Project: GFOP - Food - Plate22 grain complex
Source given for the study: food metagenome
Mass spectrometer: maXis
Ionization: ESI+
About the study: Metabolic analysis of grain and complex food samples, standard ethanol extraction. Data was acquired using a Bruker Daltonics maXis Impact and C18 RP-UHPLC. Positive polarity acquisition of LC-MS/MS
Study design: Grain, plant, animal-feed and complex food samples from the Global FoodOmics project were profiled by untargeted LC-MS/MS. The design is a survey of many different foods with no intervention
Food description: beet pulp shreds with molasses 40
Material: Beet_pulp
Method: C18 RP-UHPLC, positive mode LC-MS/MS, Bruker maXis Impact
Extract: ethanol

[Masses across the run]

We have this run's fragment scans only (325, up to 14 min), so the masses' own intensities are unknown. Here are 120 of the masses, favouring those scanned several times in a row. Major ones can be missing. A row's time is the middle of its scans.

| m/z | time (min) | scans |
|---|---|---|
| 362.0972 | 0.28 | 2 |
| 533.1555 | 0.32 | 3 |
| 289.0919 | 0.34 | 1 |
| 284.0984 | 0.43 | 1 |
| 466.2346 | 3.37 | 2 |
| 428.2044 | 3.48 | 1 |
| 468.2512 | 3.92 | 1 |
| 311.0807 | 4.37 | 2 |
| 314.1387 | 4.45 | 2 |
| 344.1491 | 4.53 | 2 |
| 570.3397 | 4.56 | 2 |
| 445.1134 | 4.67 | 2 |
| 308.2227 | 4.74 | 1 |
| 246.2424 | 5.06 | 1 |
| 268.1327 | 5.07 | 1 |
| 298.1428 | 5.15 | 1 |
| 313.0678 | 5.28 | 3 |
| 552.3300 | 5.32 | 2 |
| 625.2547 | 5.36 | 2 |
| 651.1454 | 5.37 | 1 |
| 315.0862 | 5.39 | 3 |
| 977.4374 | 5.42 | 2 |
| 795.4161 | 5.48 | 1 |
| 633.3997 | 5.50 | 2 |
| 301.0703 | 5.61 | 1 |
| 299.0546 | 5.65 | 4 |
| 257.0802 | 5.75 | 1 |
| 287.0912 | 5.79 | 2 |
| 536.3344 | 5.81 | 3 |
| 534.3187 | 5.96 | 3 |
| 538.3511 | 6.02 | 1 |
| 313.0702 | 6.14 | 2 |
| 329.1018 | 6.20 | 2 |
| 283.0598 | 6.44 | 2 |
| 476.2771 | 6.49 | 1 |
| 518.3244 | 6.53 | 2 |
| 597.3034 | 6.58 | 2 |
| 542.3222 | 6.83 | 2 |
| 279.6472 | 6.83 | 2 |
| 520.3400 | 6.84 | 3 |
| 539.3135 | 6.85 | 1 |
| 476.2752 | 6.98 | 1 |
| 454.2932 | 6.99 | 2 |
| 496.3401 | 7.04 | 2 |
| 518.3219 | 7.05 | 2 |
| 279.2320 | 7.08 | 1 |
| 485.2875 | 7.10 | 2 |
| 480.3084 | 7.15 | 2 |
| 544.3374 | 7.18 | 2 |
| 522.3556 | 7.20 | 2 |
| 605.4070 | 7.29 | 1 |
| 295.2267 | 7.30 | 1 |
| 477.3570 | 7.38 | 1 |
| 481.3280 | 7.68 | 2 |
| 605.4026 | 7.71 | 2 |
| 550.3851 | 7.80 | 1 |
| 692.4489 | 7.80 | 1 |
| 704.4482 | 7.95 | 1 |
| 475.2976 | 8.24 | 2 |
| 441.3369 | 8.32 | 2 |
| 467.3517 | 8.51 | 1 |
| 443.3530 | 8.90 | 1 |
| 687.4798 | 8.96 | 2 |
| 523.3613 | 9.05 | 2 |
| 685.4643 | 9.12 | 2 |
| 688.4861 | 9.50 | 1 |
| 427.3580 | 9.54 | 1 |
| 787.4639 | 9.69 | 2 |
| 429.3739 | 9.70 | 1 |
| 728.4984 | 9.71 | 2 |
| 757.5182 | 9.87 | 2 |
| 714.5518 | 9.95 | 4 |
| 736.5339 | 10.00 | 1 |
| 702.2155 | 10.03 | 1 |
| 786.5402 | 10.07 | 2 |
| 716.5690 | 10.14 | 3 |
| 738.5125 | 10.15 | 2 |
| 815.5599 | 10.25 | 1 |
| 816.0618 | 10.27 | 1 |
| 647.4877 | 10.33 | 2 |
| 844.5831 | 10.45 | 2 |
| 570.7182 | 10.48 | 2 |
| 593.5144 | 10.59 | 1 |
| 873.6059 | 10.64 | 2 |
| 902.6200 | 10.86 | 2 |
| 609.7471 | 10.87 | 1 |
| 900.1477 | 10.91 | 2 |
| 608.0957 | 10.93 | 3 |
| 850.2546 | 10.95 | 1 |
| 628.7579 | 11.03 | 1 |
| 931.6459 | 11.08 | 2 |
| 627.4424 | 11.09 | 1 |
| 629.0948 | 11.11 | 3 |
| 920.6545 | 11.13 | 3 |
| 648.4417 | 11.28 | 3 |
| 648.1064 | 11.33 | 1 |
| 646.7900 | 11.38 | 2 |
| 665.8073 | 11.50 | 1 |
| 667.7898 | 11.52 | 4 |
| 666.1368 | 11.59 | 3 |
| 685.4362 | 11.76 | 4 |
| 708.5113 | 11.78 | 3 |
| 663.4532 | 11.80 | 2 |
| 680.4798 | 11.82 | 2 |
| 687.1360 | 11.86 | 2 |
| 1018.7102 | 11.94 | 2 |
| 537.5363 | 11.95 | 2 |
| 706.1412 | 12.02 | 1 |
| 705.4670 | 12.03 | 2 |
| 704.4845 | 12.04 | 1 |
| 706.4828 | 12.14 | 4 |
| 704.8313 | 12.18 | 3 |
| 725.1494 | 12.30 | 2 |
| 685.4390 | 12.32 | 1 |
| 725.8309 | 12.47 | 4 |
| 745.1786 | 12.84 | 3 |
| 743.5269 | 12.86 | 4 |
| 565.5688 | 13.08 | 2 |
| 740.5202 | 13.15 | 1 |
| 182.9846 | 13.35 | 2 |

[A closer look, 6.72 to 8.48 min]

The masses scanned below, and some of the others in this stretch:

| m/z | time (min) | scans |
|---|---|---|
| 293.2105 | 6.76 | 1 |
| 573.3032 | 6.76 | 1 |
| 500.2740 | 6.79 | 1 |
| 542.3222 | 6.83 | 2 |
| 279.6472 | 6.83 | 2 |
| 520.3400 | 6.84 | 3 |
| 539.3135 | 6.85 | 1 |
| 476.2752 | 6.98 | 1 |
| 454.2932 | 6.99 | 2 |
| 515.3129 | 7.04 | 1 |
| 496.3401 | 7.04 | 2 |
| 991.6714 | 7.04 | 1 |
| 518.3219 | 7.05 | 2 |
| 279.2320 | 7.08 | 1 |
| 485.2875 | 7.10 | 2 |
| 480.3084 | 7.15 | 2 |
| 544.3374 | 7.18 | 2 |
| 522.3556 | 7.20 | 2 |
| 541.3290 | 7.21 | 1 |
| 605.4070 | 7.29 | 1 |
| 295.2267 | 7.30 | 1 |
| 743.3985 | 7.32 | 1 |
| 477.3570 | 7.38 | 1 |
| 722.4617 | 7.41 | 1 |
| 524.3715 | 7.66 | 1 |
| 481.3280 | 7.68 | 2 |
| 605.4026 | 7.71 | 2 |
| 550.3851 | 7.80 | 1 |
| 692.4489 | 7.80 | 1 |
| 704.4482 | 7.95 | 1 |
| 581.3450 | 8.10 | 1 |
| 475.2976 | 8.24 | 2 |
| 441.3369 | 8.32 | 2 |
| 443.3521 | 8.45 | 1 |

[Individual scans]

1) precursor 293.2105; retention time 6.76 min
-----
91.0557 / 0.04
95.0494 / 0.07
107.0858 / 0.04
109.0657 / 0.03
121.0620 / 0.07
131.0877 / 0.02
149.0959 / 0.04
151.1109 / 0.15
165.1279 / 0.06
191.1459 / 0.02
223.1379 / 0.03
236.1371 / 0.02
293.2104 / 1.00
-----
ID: The ion is C18H29O3+. This scan alone may not settle the call.
Fragment ions: 293.2104 precursor; 165.1279 C11H17O+ (loss of C7H12O2); 151.1109 C10H15O+ (loss of C8H14O2); 149.0959 C10H13O+ (loss of C8H16O2); 109.0657 C7H9O+ (loss of C11H20O2); 107.0858 C8H11+ (loss of C10H18O3); 95.0494 C6H7O+ (loss of C12H22O2)
Ranked candidates for C18H28O3 [M+H]+: CCCCCc1ccc(C=CCCCCCCC(=O)O)o1 (in silico) (10%); other (90%)

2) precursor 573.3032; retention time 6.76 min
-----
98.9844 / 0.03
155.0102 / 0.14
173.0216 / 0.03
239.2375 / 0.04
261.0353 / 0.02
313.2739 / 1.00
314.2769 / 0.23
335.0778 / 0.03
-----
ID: Probably LPI 16:0, C25H49O12P, as [M+H]+.
Fragment ions: 313.2739 C19H37O3+; 155.0102 C3H8O5P+

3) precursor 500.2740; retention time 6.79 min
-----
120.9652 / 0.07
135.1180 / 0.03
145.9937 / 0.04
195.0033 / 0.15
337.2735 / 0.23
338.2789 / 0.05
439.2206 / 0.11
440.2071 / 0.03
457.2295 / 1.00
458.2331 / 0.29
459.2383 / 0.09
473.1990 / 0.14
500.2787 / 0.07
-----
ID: Tentative composition C23H44NNaO7P+. This scan alone may not settle the call.

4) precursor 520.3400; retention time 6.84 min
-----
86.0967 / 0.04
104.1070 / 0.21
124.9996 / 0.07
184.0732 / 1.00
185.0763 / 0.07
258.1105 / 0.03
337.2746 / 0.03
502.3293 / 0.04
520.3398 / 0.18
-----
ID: Fragments are those of a lysophosphatidylcholine. Mass fits LPC 18:2, C26H50NO7P, as [M+H]+. The chain is known only by its carbons and double bonds.
Fragment ions: 520.3398 precursor; 502.3293 C26H49NO6P+ (loss of H2O); 184.0732 C5H15NO4P+; 124.9996 C2H6O4P+; 104.1070 C5H14NO+

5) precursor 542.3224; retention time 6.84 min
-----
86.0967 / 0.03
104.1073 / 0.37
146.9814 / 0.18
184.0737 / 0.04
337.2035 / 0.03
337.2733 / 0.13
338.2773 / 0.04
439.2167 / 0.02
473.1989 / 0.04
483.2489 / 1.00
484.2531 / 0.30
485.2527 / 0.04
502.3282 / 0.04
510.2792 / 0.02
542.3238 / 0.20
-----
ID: Appears at about the same time as scan 4, and together they fit one molecule, C26H50NO7P, as [M+H]+ there and [M+Na]+ here. The ion is then C26H50NNaO7P+.
Fragment ions: 483.2489 C23H41NaO7P+ (loss of C3H9N); 337.2733 C21H37O3+; 146.9814 C2H5NaO4P+; 104.1073 C5H14NO+

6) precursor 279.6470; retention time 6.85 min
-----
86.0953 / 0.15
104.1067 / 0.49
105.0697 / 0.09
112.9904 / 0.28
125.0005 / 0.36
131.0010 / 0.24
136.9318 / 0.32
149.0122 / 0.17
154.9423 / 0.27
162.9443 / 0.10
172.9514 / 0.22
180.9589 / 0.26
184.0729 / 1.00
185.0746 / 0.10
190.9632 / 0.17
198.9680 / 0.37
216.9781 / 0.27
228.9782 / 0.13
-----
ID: No confident formula. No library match.

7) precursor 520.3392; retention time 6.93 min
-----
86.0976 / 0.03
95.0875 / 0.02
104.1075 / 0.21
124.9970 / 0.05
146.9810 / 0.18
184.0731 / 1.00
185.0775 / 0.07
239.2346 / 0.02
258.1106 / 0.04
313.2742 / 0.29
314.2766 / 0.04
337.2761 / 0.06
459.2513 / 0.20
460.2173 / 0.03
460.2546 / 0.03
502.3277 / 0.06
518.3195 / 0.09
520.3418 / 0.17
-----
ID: A weak lead: LPC 18:2, C26H50NO7P, [M+H]+.
Fragment ions: 520.3418 precursor; 502.3277 C26H49NO6P+ (loss of H2O); 313.2742 C19H37O3+; 258.1106 C8H21NO6P+; 184.0731 C5H15NO4P+; 104.1075 C5H14NO+

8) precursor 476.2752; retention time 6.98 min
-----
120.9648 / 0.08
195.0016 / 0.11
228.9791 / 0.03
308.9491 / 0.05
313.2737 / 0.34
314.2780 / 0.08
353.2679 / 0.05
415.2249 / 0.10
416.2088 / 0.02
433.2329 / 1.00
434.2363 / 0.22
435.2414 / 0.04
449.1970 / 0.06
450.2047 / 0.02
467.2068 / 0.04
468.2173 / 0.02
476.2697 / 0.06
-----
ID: A weak lead: LPE 16:0, C21H44NO7P, [M+Na]+. Another ion of the same compound would help confirm this.
Fragment ions: 476.2697 precursor; 433.2329 C19H39NaO7P+ (loss of C2H5N); 313.2737 C19H37O3+ (loss of C2H7NNaO4P)

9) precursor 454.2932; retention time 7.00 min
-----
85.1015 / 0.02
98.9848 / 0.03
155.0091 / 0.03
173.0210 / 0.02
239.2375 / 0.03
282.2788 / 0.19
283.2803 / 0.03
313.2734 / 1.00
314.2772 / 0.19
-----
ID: Elutes with scan 8, and the two masses fit one molecule, C21H44NO7P, as [M+Na]+ there and [M+H]+ here. Fragments are those of a lysophosphatidylethanolamine. Mass fits LPE 16:0, C21H44NO7P, as [M+H]+. The spectrum gives chain length, not branching or attachment site.
Fragment ions: 313.2734 C19H37O3+ (loss of C2H8NO4P); 282.2788 C18H36NO+ (loss of C3H9O6P)

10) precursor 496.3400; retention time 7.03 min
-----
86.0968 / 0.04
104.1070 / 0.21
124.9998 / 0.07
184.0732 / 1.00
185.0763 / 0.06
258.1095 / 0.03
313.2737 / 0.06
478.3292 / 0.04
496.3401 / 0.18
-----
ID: lysophosphatidylcholine; LPC 16:0; C24H50NO7P; [M+H]+.
Fragment ions: 496.3401 precursor; 478.3292 C24H49NO6P+ (loss of H2O); 313.2737 C19H37O3+ (loss of C5H14NO4P); 184.0732 C5H15NO4P+; 124.9998 C2H6O4P+; 104.1070 C5H14NO+; 86.0968 C5H12N+

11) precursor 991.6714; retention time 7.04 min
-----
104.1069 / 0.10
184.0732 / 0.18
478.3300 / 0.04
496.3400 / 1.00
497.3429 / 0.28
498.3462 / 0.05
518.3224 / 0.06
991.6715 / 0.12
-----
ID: Appears at about the same time as scan 10, and together they fit one molecule, C24H50NO7P, as [M+H]+ there and [2M+H]+ here. So this ion is probably C48H101N2O14P2+.
Fragment ions: 991.6715 precursor; 496.3400 C24H51NO7P+; 184.0732 C5H15NO4P+; 104.1069 C5H14NO+

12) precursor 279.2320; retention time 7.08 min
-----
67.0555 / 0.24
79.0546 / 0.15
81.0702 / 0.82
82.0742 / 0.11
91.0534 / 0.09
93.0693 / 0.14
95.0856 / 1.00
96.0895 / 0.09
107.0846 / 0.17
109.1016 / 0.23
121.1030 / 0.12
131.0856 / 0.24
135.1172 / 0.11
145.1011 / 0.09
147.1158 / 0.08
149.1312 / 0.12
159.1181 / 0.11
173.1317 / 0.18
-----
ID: Probably FA 18:3, C18H30O2, as [M+H]+.
Fragment ions: 145.1011 C11H13+; 135.1172 C10H15+ (loss of C8H16O2); 131.0856 C10H11+; 109.1016 C8H13+ (loss of C10H18O2); 107.0846 C8H11+ (loss of C10H20O2); 95.0856 C7H11+ (loss of C11H20O2); 93.0693 C7H9+ (loss of C11H22O2); 91.0534 C7H7+ (loss of C11H24O2); 81.0702 C6H9+ (loss of C12H22O2); 79.0546 C6H7+

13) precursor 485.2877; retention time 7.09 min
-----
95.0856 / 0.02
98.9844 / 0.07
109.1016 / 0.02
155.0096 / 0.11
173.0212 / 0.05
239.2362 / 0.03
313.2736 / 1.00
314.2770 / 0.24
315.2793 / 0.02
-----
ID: Lipid LPG 16:0 (C22H45O9P, [M+H]+), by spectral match.
Fragment ions: 313.2736 C19H37O3+ (loss of C3H9O6P); 239.2362 C16H31O+; 173.0212 C3H10O6P+; 155.0096 C3H8O5P+; 109.1016 C8H13+

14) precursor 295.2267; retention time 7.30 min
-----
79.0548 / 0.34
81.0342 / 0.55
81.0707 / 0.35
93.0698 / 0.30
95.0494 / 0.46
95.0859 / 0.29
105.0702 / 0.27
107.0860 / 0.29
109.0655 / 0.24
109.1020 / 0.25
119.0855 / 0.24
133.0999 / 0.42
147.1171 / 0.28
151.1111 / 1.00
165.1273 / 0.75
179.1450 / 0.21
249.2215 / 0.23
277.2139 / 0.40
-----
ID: The ion is C18H31O3+.
Fragment ions: 249.2215 C17H29O+ (loss of CH2O2); 165.1273 C11H17O+ (loss of C7H14O2); 151.1111 C10H15O+ (loss of C8H16O2); 147.1171 C11H15+ (loss of C7H16O3); 119.0855 C9H11+ (loss of C9H20O3); 109.1020 C8H13+ (loss of C10H18O3); 109.0655 C7H9O+ (loss of C11H22O2); 107.0860 C8H11+ (loss of C10H20O3); 105.0702 C8H9+ (loss of C10H22O3); 95.0859 C7H11+; 95.0494 C6H7O+; 93.0698 C7H9+; 81.0707 C6H9+; 81.0342 C5H5O+; 79.0548 C6H7+

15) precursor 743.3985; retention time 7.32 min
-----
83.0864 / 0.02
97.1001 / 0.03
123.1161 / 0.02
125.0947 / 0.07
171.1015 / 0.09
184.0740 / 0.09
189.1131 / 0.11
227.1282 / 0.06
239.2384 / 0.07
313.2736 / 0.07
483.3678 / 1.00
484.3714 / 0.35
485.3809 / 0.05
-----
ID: A weak lead: PI 25:1;O2, C34H63O15P, [M+H]+.
Fragment ions: 483.3678 C28H51O6+; 313.2736 C19H37O3+; 227.1282 C12H19O4+; 189.1131 C9H17O4+; 171.1015 C9H15O3+

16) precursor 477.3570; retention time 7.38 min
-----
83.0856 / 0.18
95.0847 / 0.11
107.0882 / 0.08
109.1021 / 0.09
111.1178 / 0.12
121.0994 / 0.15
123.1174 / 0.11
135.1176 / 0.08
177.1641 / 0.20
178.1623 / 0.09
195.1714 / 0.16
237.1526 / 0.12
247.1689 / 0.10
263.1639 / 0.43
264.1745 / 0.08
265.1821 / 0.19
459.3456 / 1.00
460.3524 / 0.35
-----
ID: The ion is C29H49O5+.
Fragment ions: 459.3456 C29H47O4+ (loss of H2O); 263.1639 C16H23O3+; 247.1689 C16H23O2+; 177.1641 C13H21+; 135.1176 C10H15+; 123.1174 C9H15+; 111.1178 C8H15+; 109.1021 C8H13+; 95.0847 C7H11+; 83.0856 C6H11+

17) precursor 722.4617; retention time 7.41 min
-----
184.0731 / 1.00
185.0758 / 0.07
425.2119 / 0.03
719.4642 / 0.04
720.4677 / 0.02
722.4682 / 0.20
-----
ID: A weak lead: PC 28:2;O3, C36H68NO11P, [M+H]+.
Fragment ions: 722.4682 precursor; 184.0731 C5H15NO4P+

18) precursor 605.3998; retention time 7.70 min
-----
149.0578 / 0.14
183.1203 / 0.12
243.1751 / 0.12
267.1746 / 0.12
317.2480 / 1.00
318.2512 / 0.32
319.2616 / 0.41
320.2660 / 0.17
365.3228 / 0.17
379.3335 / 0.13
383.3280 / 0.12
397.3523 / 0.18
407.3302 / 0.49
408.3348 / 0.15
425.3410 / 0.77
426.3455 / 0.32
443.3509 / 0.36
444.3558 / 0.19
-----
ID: No confident formula. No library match.

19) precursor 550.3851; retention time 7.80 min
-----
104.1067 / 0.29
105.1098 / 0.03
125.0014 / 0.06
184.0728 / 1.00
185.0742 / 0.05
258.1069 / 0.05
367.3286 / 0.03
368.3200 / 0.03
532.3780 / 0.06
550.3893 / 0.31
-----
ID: [M+H]+ of LPC 20:1, C28H56NO7P (rule-based lipid annotation).
Fragment ions: 550.3893 precursor; 532.3780 C28H55NO6P+ (loss of H2O); 184.0728 C5H15NO4P+; 104.1067 C5H14NO+

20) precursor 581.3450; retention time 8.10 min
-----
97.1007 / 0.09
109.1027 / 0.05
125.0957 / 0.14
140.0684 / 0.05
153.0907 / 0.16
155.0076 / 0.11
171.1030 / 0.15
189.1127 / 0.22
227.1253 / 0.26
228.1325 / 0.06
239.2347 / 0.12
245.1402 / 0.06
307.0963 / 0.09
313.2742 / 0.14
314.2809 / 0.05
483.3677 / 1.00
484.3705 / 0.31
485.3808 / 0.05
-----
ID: A weak lead: PA 25:1;O2, C28H53O10P, [M+H]+.
Fragment ions: 483.3677 C28H51O6+ (loss of H3PO4); 313.2742 C19H37O3+; 189.1127 C9H17O4+; 153.0907 C9H13O2+; 125.0957 C8H13O+; 97.1007 C7H13+

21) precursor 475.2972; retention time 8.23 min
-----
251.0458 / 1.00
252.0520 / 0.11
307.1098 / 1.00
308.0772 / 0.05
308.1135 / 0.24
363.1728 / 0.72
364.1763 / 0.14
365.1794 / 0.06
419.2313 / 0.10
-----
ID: Likely formula C28H43O4P ([M+H]+, ion C28H44O4P+).
Fragment ions: 363.1728 C20H28O4P+ (loss of C8H16); 307.1098 C16H20O4P+ (loss of C12H24); 251.0458 C12H12O4P+

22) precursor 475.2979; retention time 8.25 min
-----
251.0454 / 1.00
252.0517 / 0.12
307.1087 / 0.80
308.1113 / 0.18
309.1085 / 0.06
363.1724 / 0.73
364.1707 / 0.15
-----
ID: Likely formula C28H43O4P ([M+H]+, ion C28H44O4P+).
Fragment ions: 363.1724 C20H28O4P+ (loss of C8H16); 307.1087 C16H20O4P+ (loss of C12H24)

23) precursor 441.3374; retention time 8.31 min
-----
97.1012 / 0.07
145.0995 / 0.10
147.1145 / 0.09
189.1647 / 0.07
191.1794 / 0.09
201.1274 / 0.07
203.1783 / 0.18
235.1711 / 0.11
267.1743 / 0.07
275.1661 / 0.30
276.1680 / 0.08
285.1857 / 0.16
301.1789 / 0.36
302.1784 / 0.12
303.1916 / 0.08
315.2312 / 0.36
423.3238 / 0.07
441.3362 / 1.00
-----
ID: Tentative composition C29H45O3+.

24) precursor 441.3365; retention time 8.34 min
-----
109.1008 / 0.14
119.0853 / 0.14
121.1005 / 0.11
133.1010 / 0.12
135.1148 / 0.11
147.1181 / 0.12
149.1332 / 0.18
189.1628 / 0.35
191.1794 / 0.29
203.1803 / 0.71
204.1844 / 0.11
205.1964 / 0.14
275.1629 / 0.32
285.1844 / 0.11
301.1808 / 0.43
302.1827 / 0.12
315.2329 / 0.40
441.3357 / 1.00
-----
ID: Small ions: 133.1010 C10H13+, 119.0853 C9H11+, 109.1008 C8H13+. No confident formula. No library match.

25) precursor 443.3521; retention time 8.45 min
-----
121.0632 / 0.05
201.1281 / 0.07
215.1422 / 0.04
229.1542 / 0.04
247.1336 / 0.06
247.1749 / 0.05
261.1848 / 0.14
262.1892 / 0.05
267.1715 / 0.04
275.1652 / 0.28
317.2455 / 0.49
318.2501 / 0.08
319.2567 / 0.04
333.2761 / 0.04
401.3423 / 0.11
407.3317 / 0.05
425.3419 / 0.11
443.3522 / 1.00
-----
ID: Neutral losses: H2O to 425.3419, C2H2O to 401.3423. No confident formula. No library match.

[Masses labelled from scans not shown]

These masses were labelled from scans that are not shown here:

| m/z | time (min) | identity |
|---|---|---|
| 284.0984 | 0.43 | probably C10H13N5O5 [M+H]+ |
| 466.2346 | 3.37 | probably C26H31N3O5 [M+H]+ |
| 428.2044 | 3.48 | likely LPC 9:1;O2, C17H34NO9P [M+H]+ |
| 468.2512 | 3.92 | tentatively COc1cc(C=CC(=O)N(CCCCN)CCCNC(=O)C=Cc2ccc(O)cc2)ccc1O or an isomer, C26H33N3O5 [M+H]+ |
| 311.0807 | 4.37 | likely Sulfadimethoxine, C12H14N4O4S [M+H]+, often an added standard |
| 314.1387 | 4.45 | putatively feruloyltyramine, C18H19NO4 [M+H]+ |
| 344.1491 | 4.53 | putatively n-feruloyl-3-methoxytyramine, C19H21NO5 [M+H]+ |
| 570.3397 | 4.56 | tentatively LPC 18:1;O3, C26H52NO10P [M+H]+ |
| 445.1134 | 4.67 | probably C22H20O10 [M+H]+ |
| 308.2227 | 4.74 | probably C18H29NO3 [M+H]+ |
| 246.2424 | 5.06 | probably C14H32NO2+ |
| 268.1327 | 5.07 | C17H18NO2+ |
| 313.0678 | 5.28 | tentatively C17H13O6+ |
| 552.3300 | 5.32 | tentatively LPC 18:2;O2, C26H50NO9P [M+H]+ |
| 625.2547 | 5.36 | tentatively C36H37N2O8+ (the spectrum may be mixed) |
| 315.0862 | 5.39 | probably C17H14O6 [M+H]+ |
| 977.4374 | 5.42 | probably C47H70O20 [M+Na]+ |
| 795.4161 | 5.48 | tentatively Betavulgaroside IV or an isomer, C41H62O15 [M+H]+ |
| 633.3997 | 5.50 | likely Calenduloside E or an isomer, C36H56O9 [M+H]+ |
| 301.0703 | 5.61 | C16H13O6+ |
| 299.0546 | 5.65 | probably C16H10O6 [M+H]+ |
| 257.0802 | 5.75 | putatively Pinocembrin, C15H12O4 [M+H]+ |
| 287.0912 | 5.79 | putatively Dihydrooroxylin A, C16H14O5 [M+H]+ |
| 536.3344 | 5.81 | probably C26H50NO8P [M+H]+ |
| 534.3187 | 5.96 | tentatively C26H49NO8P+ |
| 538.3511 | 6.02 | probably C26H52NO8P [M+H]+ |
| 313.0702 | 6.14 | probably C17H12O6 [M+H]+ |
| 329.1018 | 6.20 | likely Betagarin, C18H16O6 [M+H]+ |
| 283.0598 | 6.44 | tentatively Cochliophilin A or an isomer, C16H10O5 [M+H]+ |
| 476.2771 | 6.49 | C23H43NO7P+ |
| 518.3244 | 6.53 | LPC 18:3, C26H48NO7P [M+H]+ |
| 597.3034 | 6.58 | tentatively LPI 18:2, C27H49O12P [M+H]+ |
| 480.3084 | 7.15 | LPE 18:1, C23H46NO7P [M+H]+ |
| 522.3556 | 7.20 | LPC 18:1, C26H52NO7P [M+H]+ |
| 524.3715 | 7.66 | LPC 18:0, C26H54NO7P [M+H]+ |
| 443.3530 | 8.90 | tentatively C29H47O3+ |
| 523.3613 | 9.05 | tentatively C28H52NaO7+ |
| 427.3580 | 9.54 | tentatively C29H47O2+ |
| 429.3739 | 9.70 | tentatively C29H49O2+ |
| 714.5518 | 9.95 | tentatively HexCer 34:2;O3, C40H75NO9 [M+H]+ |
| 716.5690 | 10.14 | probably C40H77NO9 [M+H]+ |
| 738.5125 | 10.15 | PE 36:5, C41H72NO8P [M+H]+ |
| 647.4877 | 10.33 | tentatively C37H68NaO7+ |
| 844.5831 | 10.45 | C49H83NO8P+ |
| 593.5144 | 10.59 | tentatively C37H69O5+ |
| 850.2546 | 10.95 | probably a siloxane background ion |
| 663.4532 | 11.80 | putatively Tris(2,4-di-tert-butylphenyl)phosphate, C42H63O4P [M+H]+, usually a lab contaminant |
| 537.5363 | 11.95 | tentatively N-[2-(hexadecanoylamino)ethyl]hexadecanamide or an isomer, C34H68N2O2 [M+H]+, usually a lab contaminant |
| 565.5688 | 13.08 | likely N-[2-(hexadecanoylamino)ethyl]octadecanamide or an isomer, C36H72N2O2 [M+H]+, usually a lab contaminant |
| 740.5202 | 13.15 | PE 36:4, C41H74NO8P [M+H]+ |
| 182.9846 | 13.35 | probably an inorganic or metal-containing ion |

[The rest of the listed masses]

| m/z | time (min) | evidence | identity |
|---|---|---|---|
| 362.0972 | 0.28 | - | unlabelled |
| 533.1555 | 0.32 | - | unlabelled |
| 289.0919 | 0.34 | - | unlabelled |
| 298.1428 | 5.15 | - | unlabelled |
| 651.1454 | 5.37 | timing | probably [2M+Na]+ of the molecule that gives 315.0862 (C17H14O6) |
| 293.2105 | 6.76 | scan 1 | probably C18H29O3+ |
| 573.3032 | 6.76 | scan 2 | likely LPI 16:0, C25H49O12P [M+H]+ |
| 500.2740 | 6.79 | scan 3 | tentatively C23H44NNaO7P+ |
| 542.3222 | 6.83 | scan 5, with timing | probably [M+Na]+ of the molecule that gives 520.3400 (LPC 18:2) |
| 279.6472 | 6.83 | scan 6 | unlabelled |
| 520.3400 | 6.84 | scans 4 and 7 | LPC 18:2, C26H50NO7P [M+H]+ |
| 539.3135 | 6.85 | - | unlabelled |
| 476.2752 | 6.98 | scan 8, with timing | probably [M+Na]+ of the molecule that gives 454.2932 (LPE 16:0) |
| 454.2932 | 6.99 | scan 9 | LPE 16:0, C21H44NO7P [M+H]+ |
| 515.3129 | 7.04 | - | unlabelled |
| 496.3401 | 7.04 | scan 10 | LPC 16:0, C24H50NO7P [M+H]+ |
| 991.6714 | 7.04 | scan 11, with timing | probably [2M+H]+ of the molecule that gives 496.3401 (LPC 16:0) |
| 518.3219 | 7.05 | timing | probably [M+Na]+ of the molecule that gives 496.3401 (LPC 16:0) |
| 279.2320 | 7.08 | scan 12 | likely FA 18:3, C18H30O2 [M+H]+ |
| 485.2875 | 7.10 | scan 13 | putatively LPG 16:0, C22H45O9P [M+H]+ |
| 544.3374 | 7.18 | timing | probably [M+Na]+ of the molecule that gives 522.3556 (LPC 18:1) |
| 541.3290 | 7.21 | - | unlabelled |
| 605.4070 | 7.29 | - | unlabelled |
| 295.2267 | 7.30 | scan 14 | C18H31O3+ |
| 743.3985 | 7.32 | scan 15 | tentatively PI 25:1;O2, C34H63O15P [M+H]+ |
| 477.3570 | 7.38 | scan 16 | C29H49O5+ |
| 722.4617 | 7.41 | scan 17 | tentatively PC 28:2;O3, C36H68NO11P [M+H]+ |
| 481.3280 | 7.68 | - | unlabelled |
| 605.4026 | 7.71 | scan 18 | unlabelled |
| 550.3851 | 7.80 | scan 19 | LPC 20:1, C28H56NO7P [M+H]+ |
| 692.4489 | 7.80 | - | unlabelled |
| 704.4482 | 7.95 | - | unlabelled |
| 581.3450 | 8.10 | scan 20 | tentatively PA 25:1;O2, C28H53O10P [M+H]+ |
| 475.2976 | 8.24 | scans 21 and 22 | probably C28H43O4P [M+H]+ |
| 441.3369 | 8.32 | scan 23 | tentatively C29H45O3+ |
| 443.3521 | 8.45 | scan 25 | unlabelled |
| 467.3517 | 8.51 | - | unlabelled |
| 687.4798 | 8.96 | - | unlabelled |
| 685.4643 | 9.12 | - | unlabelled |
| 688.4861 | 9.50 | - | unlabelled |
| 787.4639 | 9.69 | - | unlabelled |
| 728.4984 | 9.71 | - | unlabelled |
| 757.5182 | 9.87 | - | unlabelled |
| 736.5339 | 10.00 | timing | probably [M+Na]+ of the molecule that gives 714.5518 (tentatively HexCer 34:2;O3) |
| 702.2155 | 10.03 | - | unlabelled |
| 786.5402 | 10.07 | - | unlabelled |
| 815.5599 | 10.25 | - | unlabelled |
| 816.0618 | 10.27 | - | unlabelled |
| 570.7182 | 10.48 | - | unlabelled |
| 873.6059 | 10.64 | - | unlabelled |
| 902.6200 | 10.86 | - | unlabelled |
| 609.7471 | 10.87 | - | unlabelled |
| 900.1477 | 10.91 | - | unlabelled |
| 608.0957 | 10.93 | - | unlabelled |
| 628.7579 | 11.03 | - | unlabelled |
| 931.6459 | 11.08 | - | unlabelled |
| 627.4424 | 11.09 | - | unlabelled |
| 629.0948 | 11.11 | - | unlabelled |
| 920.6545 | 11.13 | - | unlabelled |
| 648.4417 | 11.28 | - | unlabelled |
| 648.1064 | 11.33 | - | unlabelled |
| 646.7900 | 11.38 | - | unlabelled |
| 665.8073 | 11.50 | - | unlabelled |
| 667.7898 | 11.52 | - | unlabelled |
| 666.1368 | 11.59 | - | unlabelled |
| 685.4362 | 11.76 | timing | probably [M+Na]+ of the molecule that gives 663.4532 (putatively Tris(2,4-di-tert-butylphenyl)phosphate), usually a lab contaminant |
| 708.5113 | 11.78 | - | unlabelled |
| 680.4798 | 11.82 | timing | probably [M+NH4]+ of the molecule that gives 663.4532 (putatively Tris(2,4-di-tert-butylphenyl)phosphate), usually a lab contaminant |
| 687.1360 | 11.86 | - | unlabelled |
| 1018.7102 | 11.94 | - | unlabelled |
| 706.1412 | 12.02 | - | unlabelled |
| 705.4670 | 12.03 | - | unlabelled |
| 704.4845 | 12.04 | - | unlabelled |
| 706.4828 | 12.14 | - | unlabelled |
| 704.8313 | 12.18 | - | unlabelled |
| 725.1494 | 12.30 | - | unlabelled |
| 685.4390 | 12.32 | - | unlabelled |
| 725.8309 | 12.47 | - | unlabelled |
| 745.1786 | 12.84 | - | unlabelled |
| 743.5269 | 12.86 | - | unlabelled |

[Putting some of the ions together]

- At 5.39 min, 2 masses probably come from one molecule, C17H14O6: 315.0862 [M+H]+ and 651.1454 [2M+Na]+.
- At 6.84 min, 2 masses probably come from one molecule, LPC 18:2 (C26H50NO7P): 520.3400 [M+H]+ and 542.3222 [M+Na]+.
- At 6.99 min, 2 masses probably come from one molecule, LPE 16:0 (C21H44NO7P): 454.2932 [M+H]+ and 476.2752 [M+Na]+.
- At 7.04 min, 3 masses probably come from one molecule, LPC 16:0 (C24H50NO7P): 496.3401 [M+H]+, 518.3219 [M+Na]+ and 991.6714 [2M+H]+.
- At 7.20 min, 2 masses probably come from one molecule, LPC 18:1 (C26H52NO7P): 522.3556 [M+H]+ and 544.3374 [M+Na]+.
- At 9.95 min, 2 masses probably come from one molecule, tentatively HexCer 34:2;O3 (C40H75NO9): 714.5518 [M+H]+ and 736.5339 [M+Na]+.
- At 11.80 min, 3 masses probably come from one molecule, putatively Tris(2,4-di-tert-butylphenyl)phosphate (C42H63O4P), usually a lab contaminant: 663.4532 [M+H]+, 685.4362 [M+Na]+ and 680.4798 [M+NH4]+.